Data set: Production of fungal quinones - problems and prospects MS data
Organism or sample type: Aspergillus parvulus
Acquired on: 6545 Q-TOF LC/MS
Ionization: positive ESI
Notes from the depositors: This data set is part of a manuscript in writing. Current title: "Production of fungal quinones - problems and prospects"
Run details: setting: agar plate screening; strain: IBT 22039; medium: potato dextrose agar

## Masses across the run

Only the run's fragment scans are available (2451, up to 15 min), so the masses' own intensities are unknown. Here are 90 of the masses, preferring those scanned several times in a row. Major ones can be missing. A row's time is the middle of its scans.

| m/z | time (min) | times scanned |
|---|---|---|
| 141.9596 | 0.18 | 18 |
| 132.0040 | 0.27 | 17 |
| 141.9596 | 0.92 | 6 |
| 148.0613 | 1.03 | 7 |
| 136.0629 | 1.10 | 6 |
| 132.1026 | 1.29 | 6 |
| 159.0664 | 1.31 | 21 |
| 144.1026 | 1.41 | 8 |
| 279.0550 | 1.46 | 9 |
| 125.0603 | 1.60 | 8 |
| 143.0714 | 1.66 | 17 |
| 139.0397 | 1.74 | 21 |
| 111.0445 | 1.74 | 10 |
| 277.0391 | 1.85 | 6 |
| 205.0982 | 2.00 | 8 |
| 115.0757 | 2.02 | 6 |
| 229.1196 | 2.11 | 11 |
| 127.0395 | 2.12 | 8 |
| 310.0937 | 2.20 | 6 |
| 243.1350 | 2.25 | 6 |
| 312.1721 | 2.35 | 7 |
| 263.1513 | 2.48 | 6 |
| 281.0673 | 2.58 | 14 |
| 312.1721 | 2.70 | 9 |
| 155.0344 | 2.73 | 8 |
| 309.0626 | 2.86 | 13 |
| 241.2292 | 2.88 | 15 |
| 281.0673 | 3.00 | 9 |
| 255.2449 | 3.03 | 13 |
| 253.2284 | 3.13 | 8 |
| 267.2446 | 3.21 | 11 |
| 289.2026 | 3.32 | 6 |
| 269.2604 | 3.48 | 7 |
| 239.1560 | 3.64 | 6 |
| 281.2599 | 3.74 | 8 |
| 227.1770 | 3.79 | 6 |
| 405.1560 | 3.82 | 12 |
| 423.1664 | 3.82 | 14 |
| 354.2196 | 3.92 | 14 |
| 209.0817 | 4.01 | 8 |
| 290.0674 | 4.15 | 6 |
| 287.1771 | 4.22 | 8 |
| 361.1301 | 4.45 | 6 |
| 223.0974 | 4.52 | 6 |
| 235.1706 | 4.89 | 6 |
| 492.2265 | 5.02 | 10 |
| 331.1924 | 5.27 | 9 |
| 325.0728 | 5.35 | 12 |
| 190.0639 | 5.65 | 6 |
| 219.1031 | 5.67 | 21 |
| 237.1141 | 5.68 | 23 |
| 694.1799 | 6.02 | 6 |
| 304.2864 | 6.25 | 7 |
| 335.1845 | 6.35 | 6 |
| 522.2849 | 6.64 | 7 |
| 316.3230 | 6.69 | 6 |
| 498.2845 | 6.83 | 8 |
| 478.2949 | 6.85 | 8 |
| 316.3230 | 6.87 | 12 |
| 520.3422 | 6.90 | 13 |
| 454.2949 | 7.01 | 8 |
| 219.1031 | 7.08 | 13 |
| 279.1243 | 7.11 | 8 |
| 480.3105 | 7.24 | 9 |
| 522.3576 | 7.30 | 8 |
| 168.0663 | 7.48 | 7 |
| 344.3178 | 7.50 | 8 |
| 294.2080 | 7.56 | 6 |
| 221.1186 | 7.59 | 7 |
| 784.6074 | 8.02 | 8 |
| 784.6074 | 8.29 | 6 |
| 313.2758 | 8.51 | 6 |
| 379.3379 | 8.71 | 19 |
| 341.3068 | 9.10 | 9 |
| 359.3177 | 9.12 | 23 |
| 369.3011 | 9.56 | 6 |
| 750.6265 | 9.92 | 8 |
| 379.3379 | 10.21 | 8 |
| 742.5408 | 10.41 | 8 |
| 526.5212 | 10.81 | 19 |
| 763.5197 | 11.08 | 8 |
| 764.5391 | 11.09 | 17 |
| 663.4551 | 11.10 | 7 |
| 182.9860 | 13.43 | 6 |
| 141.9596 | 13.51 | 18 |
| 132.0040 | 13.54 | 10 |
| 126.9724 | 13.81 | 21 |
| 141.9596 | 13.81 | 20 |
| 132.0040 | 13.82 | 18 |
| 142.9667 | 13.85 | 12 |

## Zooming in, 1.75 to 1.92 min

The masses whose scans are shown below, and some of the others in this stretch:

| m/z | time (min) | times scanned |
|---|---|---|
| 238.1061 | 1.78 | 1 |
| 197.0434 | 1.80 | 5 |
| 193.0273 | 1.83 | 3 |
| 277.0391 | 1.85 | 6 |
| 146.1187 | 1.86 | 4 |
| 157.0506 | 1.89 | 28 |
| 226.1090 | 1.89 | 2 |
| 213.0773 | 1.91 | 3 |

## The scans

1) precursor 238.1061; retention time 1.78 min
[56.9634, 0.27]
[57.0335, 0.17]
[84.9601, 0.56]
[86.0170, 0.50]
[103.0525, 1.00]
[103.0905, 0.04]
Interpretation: Tentative composition C10H17NNaO4+. This ion alone may not settle the call. Much of the strong signal is not assigned to this ion.

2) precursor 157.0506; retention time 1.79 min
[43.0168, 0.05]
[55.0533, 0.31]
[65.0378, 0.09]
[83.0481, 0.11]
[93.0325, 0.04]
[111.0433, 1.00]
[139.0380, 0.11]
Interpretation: Likely formula C7H8O4 ([M+H]+, ion C7H9O4+). Confidence 0.99.
Fragment ions:
43.0168 = C2H3O+ loss of C5H6O3
55.0533 = C4H7+ loss of C3H2O4
65.0378 = C5H5+ loss of C2H4O4
83.0481 = C5H7O+ loss of C2H2O3
93.0325 = C6H5O+ loss of CH2O2 + H2O
111.0433 = C6H7O2+ loss of CH2O2
139.0380 = C7H7O3+ loss of H2O
Chance of each structure for C7H8O4 [M+H]+:
2,5-bis(hydroxymethyl)pyran-4-one, O=c1cc(CO)occ1CO, p=8%
3-hydroxy-2-(hydroxymethyl)-6-methylpyran-4-one, Cc1cc(=O)c(O)c(CO)o1, p=4%
3-hydroxy-6-(hydroxymethyl)-2-methylpyran-4-one, Cc1oc(CO)cc(=O)c1O, p=4%
other, p=84%

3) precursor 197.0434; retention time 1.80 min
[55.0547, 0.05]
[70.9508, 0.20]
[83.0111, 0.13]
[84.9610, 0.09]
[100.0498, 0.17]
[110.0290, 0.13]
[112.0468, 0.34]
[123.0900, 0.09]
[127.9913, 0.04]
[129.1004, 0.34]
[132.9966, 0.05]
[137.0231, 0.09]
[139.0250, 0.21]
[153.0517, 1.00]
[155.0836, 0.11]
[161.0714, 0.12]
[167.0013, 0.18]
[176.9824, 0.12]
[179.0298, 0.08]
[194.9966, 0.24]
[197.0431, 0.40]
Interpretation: Precursor loses CO2 to 153.0517. Low-mass fragments fit 55.0547 C4H7+.

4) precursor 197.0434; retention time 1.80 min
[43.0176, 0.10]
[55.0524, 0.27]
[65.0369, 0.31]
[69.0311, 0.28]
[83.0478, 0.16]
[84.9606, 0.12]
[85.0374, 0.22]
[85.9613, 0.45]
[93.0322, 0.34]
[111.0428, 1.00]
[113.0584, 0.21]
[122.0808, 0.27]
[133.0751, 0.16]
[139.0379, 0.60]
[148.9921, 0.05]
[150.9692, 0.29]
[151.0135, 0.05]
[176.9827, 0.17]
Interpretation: Tentative composition C7H10NaO5+. This scan alone may not settle the call. Confidence 0.83.
Fragment ions:
43.0176 = C2H3O+ loss of C5H7NaO4
69.0311 = C2H6NaO+ loss of C5H4O4
83.0478 = C5H7O+ loss of C2H3NaO4
93.0322 = C6H5O+
111.0428 = C6H7O2+ loss of CH3NaO3
113.0584 = C6H9O2+ loss of CHNaO3
139.0379 = C7H7O3+
Chance of each structure for C7H10O5 [M+Na]+:
shikimic acid, O=C(O)C1=CC(O)C(O)C(O)C1, p=24%
other, p=76%

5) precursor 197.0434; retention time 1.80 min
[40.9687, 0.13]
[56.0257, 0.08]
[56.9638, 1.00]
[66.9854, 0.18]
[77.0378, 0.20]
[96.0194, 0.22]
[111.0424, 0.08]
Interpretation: Tentative composition C7H10NaO5+. This scan alone may not settle the call. Much of the strong signal is not assigned to this ion.

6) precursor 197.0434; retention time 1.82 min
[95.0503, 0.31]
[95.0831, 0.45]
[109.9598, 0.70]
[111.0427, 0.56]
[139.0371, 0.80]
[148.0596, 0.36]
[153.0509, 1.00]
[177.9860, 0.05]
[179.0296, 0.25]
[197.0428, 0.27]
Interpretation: Likely formula C7H10O5 ([M+Na]+, ion C7H10NaO5+). Confidence 0.70.
Fragment ions:
111.0427 = C6H7O2+ loss of CH3NaO3
139.0371 = C7H7O3+
153.0509 = C6H10NaO3+ loss of CO2
179.0296 = C7H8NaO4+ loss of H2O
197.0428 = C7H10NaO5+ (precursor)
Chance of each structure for C7H10O5 [M+Na]+:
shikimic acid, O=C(O)C1=CC(O)C(O)C(O)C1, p=33%
other, p=67%

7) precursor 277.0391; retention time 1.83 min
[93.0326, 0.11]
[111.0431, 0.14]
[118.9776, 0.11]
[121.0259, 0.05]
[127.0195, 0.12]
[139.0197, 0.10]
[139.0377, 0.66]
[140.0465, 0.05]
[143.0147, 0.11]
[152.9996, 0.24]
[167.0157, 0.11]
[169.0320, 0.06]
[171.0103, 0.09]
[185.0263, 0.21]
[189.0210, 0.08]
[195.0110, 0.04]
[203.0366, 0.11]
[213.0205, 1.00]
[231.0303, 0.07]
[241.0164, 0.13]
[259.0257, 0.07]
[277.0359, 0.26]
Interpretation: Tentative composition C10H13O7S+. Confidence 0.51.
Fragment ions:
93.0326 = C6H5O+ loss of C4H8O6S
111.0431 = C6H7O2+ loss of C4H6O5S
127.0195 = C6H7OS+ loss of C4H6O6
139.0197 = C7H7OS+ loss of C3H6O6
139.0377 = C7H7O3+ loss of C3H6O4S
143.0147 = C6H7O2S+ loss of C4H6O5
152.9996 = C7H5O2S+ loss of C3H8O5
167.0157 = C8H7O2S+ loss of C2H6O5
169.0320 = C4H9O7+ loss of C6H4S
171.0103 = C7H7O3S+ loss of C3H6O4
185.0263 = C8H9O3S+ loss of C2H4O4
189.0210 = C7H9O4S+ loss of C3H4O3
203.0366 = C8H11O4S+ loss of C2H2O3
213.0205 = C9H9O4S+ loss of CH2O2 + H2O
231.0303 = C9H11O5S+ loss of CH2O2
259.0257 = C10H11O6S+ loss of H2O
277.0359 = C10H13O7S+ (precursor)

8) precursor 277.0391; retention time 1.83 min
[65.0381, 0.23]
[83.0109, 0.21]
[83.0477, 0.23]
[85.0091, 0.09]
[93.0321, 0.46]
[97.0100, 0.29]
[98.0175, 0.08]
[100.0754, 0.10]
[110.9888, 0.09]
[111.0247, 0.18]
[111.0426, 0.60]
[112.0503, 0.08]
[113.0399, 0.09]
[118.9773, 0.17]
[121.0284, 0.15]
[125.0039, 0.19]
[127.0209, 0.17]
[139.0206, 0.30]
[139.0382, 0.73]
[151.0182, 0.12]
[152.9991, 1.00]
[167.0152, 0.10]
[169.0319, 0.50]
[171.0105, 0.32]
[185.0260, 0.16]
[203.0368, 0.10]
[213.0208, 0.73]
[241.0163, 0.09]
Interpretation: Likely formula C10H12O7S ([M+H]+, ion C10H13O7S+). Confidence 0.84.
Fragment ions:
65.0381 = C5H5+
83.0477 = C5H7O+ loss of C5H6O6S
85.0091 = C4H5S+ loss of C6H8O7
93.0321 = C6H5O+ loss of C4H8O6S
97.0100 = C5H5S+ loss of C5H8O7
110.9888 = C5H3OS+ loss of C5H10O6
111.0247 = C6H7S+ loss of C4H6O7
111.0426 = C6H7O2+ loss of C4H6O5S
121.0284 = C7H5O2+ loss of C3H8O5S
125.0039 = C6H5OS+ loss of C4H8O6
127.0209 = C6H7OS+ loss of C4H6O6
139.0206 = C7H7OS+ loss of C3H6O6
139.0382 = C7H7O3+ loss of C3H6O4S
152.9991 = C7H5O2S+ loss of C3H8O5
167.0152 = C8H7O2S+ loss of C2H6O5
171.0105 = C7H7O3S+ loss of C3H6O4
185.0260 = C8H9O3S+ loss of C2H4O4
203.0368 = C8H11O4S+ loss of C2H2O3
213.0208 = C9H9O4S+ loss of CH2O2 + H2O

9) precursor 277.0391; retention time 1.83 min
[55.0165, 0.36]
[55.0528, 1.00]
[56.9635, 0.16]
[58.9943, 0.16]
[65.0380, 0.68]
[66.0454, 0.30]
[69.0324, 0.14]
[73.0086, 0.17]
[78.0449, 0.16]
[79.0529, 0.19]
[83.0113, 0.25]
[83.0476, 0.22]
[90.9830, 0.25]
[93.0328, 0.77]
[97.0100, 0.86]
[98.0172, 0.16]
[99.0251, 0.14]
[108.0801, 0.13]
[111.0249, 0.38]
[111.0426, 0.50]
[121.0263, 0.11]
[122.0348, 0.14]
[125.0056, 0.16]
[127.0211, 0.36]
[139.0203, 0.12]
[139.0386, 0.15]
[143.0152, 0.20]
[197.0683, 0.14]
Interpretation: Likely formula C10H12O7S ([M+H]+, ion C10H13O7S+). This scan alone may not settle the call. Confidence 0.79.
Fragment ions:
55.0165 = C3H3O+
55.0528 = C4H7+
58.9943 = C2H3S+
65.0380 = C5H5+
69.0324 = C4H5O+
78.0449 = C6H6+•
79.0529 = C6H7+ loss of C4H6O7S
83.0113 = C4H3O2+ loss of C6H10O5S
83.0476 = C5H7O+ loss of C5H6O6S
93.0328 = C6H5O+ loss of C4H8O6S
97.0100 = C5H5S+ loss of C5H8O7
99.0251 = C5H7S+ loss of C5H6O7
111.0249 = C6H7S+ loss of C4H6O7
111.0426 = C6H7O2+ loss of C4H6O5S
122.0348 = C7H6O2+•
125.0056 = C6H5OS+ loss of C4H8O6
127.0211 = C6H7OS+ loss of C4H6O6
139.0203 = C7H7OS+ loss of C3H6O6
139.0386 = C7H7O3+ loss of C3H6O4S
143.0152 = C6H7O2S+ loss of C4H6O5

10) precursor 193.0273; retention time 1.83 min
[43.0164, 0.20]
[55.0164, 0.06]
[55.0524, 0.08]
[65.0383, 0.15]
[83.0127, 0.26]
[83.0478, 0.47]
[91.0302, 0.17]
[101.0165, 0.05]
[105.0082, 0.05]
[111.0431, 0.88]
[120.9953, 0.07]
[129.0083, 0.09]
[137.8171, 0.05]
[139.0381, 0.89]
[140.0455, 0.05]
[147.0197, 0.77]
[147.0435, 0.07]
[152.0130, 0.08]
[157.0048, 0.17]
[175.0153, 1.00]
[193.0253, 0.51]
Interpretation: Likely formula C7H9ClO4 ([M+H]+, ion C7H10ClO4+). Confidence 0.90.
Fragment ions:
55.0164 = C3H3O+ loss of C4H7ClO3
65.0383 = C5H5+ loss of C2H5ClO4
83.0127 = C4H3O2+ loss of C3H7ClO2
83.0478 = C5H7O+ loss of C2H3ClO3
91.0302 = C4H8Cl+ loss of C3H2O4
111.0431 = C6H7O2+ loss of CH3ClO2
129.0083 = C6H6ClO+ loss of CH2O2 + H2O
139.0381 = C7H7O3+
147.0197 = C6H8ClO2+ loss of CH2O2
157.0048 = C7H6ClO2+ loss of 2 H2O
175.0153 = C7H8ClO3+ loss of H2O
193.0253 = C7H10ClO4+ (precursor)
Chance of each structure for C7H9ClO4 [M+H]+:
6-chloro-4,5-dihydroxy-2-(hydroxymethyl)cyclohex-2-en-1-one, O=C1C(CO)=CC(O)C(O)C1Cl, p=4%
O=C1C=C(CO)C(O)C(O)C1Cl (in silico), p=3%
O=CC1=CC(O)C(O)C(O)C1Cl (in silico), p=3%
other, p=90%

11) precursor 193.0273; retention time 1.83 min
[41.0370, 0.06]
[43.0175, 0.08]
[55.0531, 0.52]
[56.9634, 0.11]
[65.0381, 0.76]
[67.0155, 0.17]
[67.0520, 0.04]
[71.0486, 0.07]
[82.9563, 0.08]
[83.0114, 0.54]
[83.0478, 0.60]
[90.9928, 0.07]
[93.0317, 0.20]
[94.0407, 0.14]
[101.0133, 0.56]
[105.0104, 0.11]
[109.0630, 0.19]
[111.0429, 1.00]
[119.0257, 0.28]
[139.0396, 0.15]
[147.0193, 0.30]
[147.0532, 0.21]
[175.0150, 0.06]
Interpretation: Tentative composition C7H10ClO4+. Confidence 0.66.
Fragment ions:
43.0175 = C2H3O+ loss of C5H7ClO3
55.0531 = C4H7+ loss of C3H3ClO4
65.0381 = C5H5+ loss of C2H5ClO4
71.0486 = C4H7O+ loss of C3H3ClO3
83.0114 = C4H3O2+ loss of C3H7ClO2
83.0478 = C5H7O+ loss of C2H3ClO3
94.0407 = C6H6O+•
105.0104 = C4H6ClO+ loss of C3H4O3
111.0429 = C6H7O2+ loss of CH3ClO2
119.0257 = C5H8ClO+ loss of C2H2O3
147.0193 = C6H8ClO2+ loss of CH2O2
175.0150 = C7H8ClO3+ loss of H2O

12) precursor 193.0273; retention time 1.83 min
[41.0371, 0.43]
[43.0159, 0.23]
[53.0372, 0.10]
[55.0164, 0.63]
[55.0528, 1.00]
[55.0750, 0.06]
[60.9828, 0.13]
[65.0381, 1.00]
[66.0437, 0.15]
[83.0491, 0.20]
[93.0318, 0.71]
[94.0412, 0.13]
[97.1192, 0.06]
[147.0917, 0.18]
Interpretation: Tentative composition C7H10ClO4+. This scan alone may not settle the call.

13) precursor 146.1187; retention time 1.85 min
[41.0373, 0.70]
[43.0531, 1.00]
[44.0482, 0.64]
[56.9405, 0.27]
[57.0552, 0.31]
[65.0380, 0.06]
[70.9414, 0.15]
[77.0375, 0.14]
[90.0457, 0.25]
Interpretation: Ion formula C7H16NO2+; adduct and structure open. Confidence 0.97.
Fragment ions:
41.0373 = C3H5+ loss of C4H11NO2
43.0531 = C3H7+ loss of C4H9NO2
44.0482 = C2H6N+ loss of C5H10O2
65.0380 = C5H5+
77.0375 = C6H5+

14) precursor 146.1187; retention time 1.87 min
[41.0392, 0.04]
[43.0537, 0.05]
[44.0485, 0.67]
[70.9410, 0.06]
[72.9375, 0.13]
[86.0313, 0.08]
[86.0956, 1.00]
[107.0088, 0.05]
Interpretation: Ion formula C7H16NO2+; adduct and structure open. Confidence 1.00.
Fragment ions:
41.0392 = C3H5+ loss of C4H11NO2
43.0537 = C3H7+ loss of C4H9NO2
44.0485 = C2H6N+ loss of C5H10O2
86.0956 = C5H12N+ loss of C2H4O2

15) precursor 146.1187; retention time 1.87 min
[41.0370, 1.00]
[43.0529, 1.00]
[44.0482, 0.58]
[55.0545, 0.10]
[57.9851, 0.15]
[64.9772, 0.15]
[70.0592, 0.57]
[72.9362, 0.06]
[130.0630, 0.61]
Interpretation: Ion formula C7H16NO2+; adduct and structure open. Much of the strong signal is not assigned to this ion.

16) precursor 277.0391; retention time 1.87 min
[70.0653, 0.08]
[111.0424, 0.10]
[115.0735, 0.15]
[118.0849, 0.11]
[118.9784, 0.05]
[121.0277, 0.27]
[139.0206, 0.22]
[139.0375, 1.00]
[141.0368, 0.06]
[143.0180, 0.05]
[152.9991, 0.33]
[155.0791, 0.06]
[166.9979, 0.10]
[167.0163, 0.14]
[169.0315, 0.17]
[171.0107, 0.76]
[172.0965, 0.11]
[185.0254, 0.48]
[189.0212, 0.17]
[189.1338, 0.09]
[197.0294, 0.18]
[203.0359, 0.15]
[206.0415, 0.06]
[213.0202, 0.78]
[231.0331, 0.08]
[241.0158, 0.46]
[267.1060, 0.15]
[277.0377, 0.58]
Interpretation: Precursor loses 2 H2O to 241.0158, CH2O2 + H2O to 213.0202, C2H2O3 to 203.0359. Low-mass fragments fit 70.0653 C4H8N+.

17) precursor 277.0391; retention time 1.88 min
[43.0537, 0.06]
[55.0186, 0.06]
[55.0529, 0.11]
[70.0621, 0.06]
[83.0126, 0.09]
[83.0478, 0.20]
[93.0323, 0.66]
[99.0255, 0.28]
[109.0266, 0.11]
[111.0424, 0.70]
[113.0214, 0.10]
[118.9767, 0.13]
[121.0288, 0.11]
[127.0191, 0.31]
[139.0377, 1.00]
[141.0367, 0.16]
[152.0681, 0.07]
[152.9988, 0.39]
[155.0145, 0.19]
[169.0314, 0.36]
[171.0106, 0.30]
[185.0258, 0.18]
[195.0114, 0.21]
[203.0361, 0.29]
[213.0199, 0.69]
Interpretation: Likely formula C10H12O7S ([M+H]+, ion C10H13O7S+). Confidence 0.83.
Fragment ions:
43.0537 = C3H7+
55.0529 = C4H7+
83.0126 = C4H3O2+ loss of C6H10O5S
83.0478 = C5H7O+ loss of C5H6O6S
93.0323 = C6H5O+ loss of C4H8O6S
99.0255 = C5H7S+ loss of C5H6O7
109.0266 = C6H5O2+ loss of C4H8O5S
111.0424 = C6H7O2+ loss of C4H6O5S
139.0377 = C7H7O3+ loss of C3H6O4S
141.0367 = C7H9OS+ loss of C3H4O6
152.9988 = C7H5O2S+ loss of C3H8O5
155.0145 = C7H7O2S+ loss of C3H6O5
169.0314 = C8H9O2S+ loss of C2H4O5
171.0106 = C7H7O3S+ loss of C3H6O4
185.0258 = C8H9O3S+ loss of C2H4O4
203.0361 = C8H11O4S+ loss of C2H2O3
213.0199 = C9H9O4S+ loss of CH2O2 + H2O

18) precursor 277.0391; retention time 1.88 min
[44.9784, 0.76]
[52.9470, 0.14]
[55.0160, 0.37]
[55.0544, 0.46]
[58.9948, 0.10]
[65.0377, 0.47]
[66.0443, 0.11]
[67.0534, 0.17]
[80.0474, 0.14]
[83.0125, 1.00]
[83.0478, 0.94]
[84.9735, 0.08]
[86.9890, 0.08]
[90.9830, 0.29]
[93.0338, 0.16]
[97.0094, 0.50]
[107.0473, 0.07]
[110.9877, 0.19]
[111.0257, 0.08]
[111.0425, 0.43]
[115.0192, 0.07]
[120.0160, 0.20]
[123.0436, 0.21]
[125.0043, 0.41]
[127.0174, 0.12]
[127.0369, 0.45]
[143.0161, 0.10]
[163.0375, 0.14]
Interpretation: Likely formula C10H12O7S ([M+H]+, ion C10H13O7S+). This scan alone may not settle the call. Confidence 0.79.
Fragment ions:
44.9784 = CHS+
55.0544 = C4H7+
58.9948 = C2H3S+
65.0377 = C5H5+
67.0534 = C5H7+
83.0125 = C4H3O2+ loss of C6H10O5S
83.0478 = C5H7O+ loss of C5H6O6S
84.9735 = C3HOS+ loss of C7H12O6
86.9890 = C3H3OS+ loss of C7H10O6
93.0338 = C6H5O+ loss of C4H8O6S
97.0094 = C5H5S+ loss of C5H8O7
111.0257 = C6H7S+ loss of C4H6O7
111.0425 = C6H7O2+ loss of C4H6O5S
123.0436 = C7H7O2+ loss of C3H6O5S
125.0043 = C6H5OS+ loss of C4H8O6
163.0375 = C9H7O3+

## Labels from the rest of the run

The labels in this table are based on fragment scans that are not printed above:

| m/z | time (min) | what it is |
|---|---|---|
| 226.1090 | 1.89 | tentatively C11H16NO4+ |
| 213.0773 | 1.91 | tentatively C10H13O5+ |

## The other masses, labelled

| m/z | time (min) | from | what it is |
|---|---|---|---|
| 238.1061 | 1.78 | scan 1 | tentatively C10H17NNaO4+ (the spectrum may be mixed) |
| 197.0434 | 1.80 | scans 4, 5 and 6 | probably C7H10O5 [M+Na]+ |
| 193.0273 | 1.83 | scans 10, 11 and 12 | probably C7H9ClO4 [M+H]+ |
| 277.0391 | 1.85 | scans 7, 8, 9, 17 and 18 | probably C10H12O7S [M+H]+ |
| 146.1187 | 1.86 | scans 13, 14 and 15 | C7H16NO2+ |
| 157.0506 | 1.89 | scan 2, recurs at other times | probably C7H8O4 [M+H]+ (perhaps background, or a peak's tail) |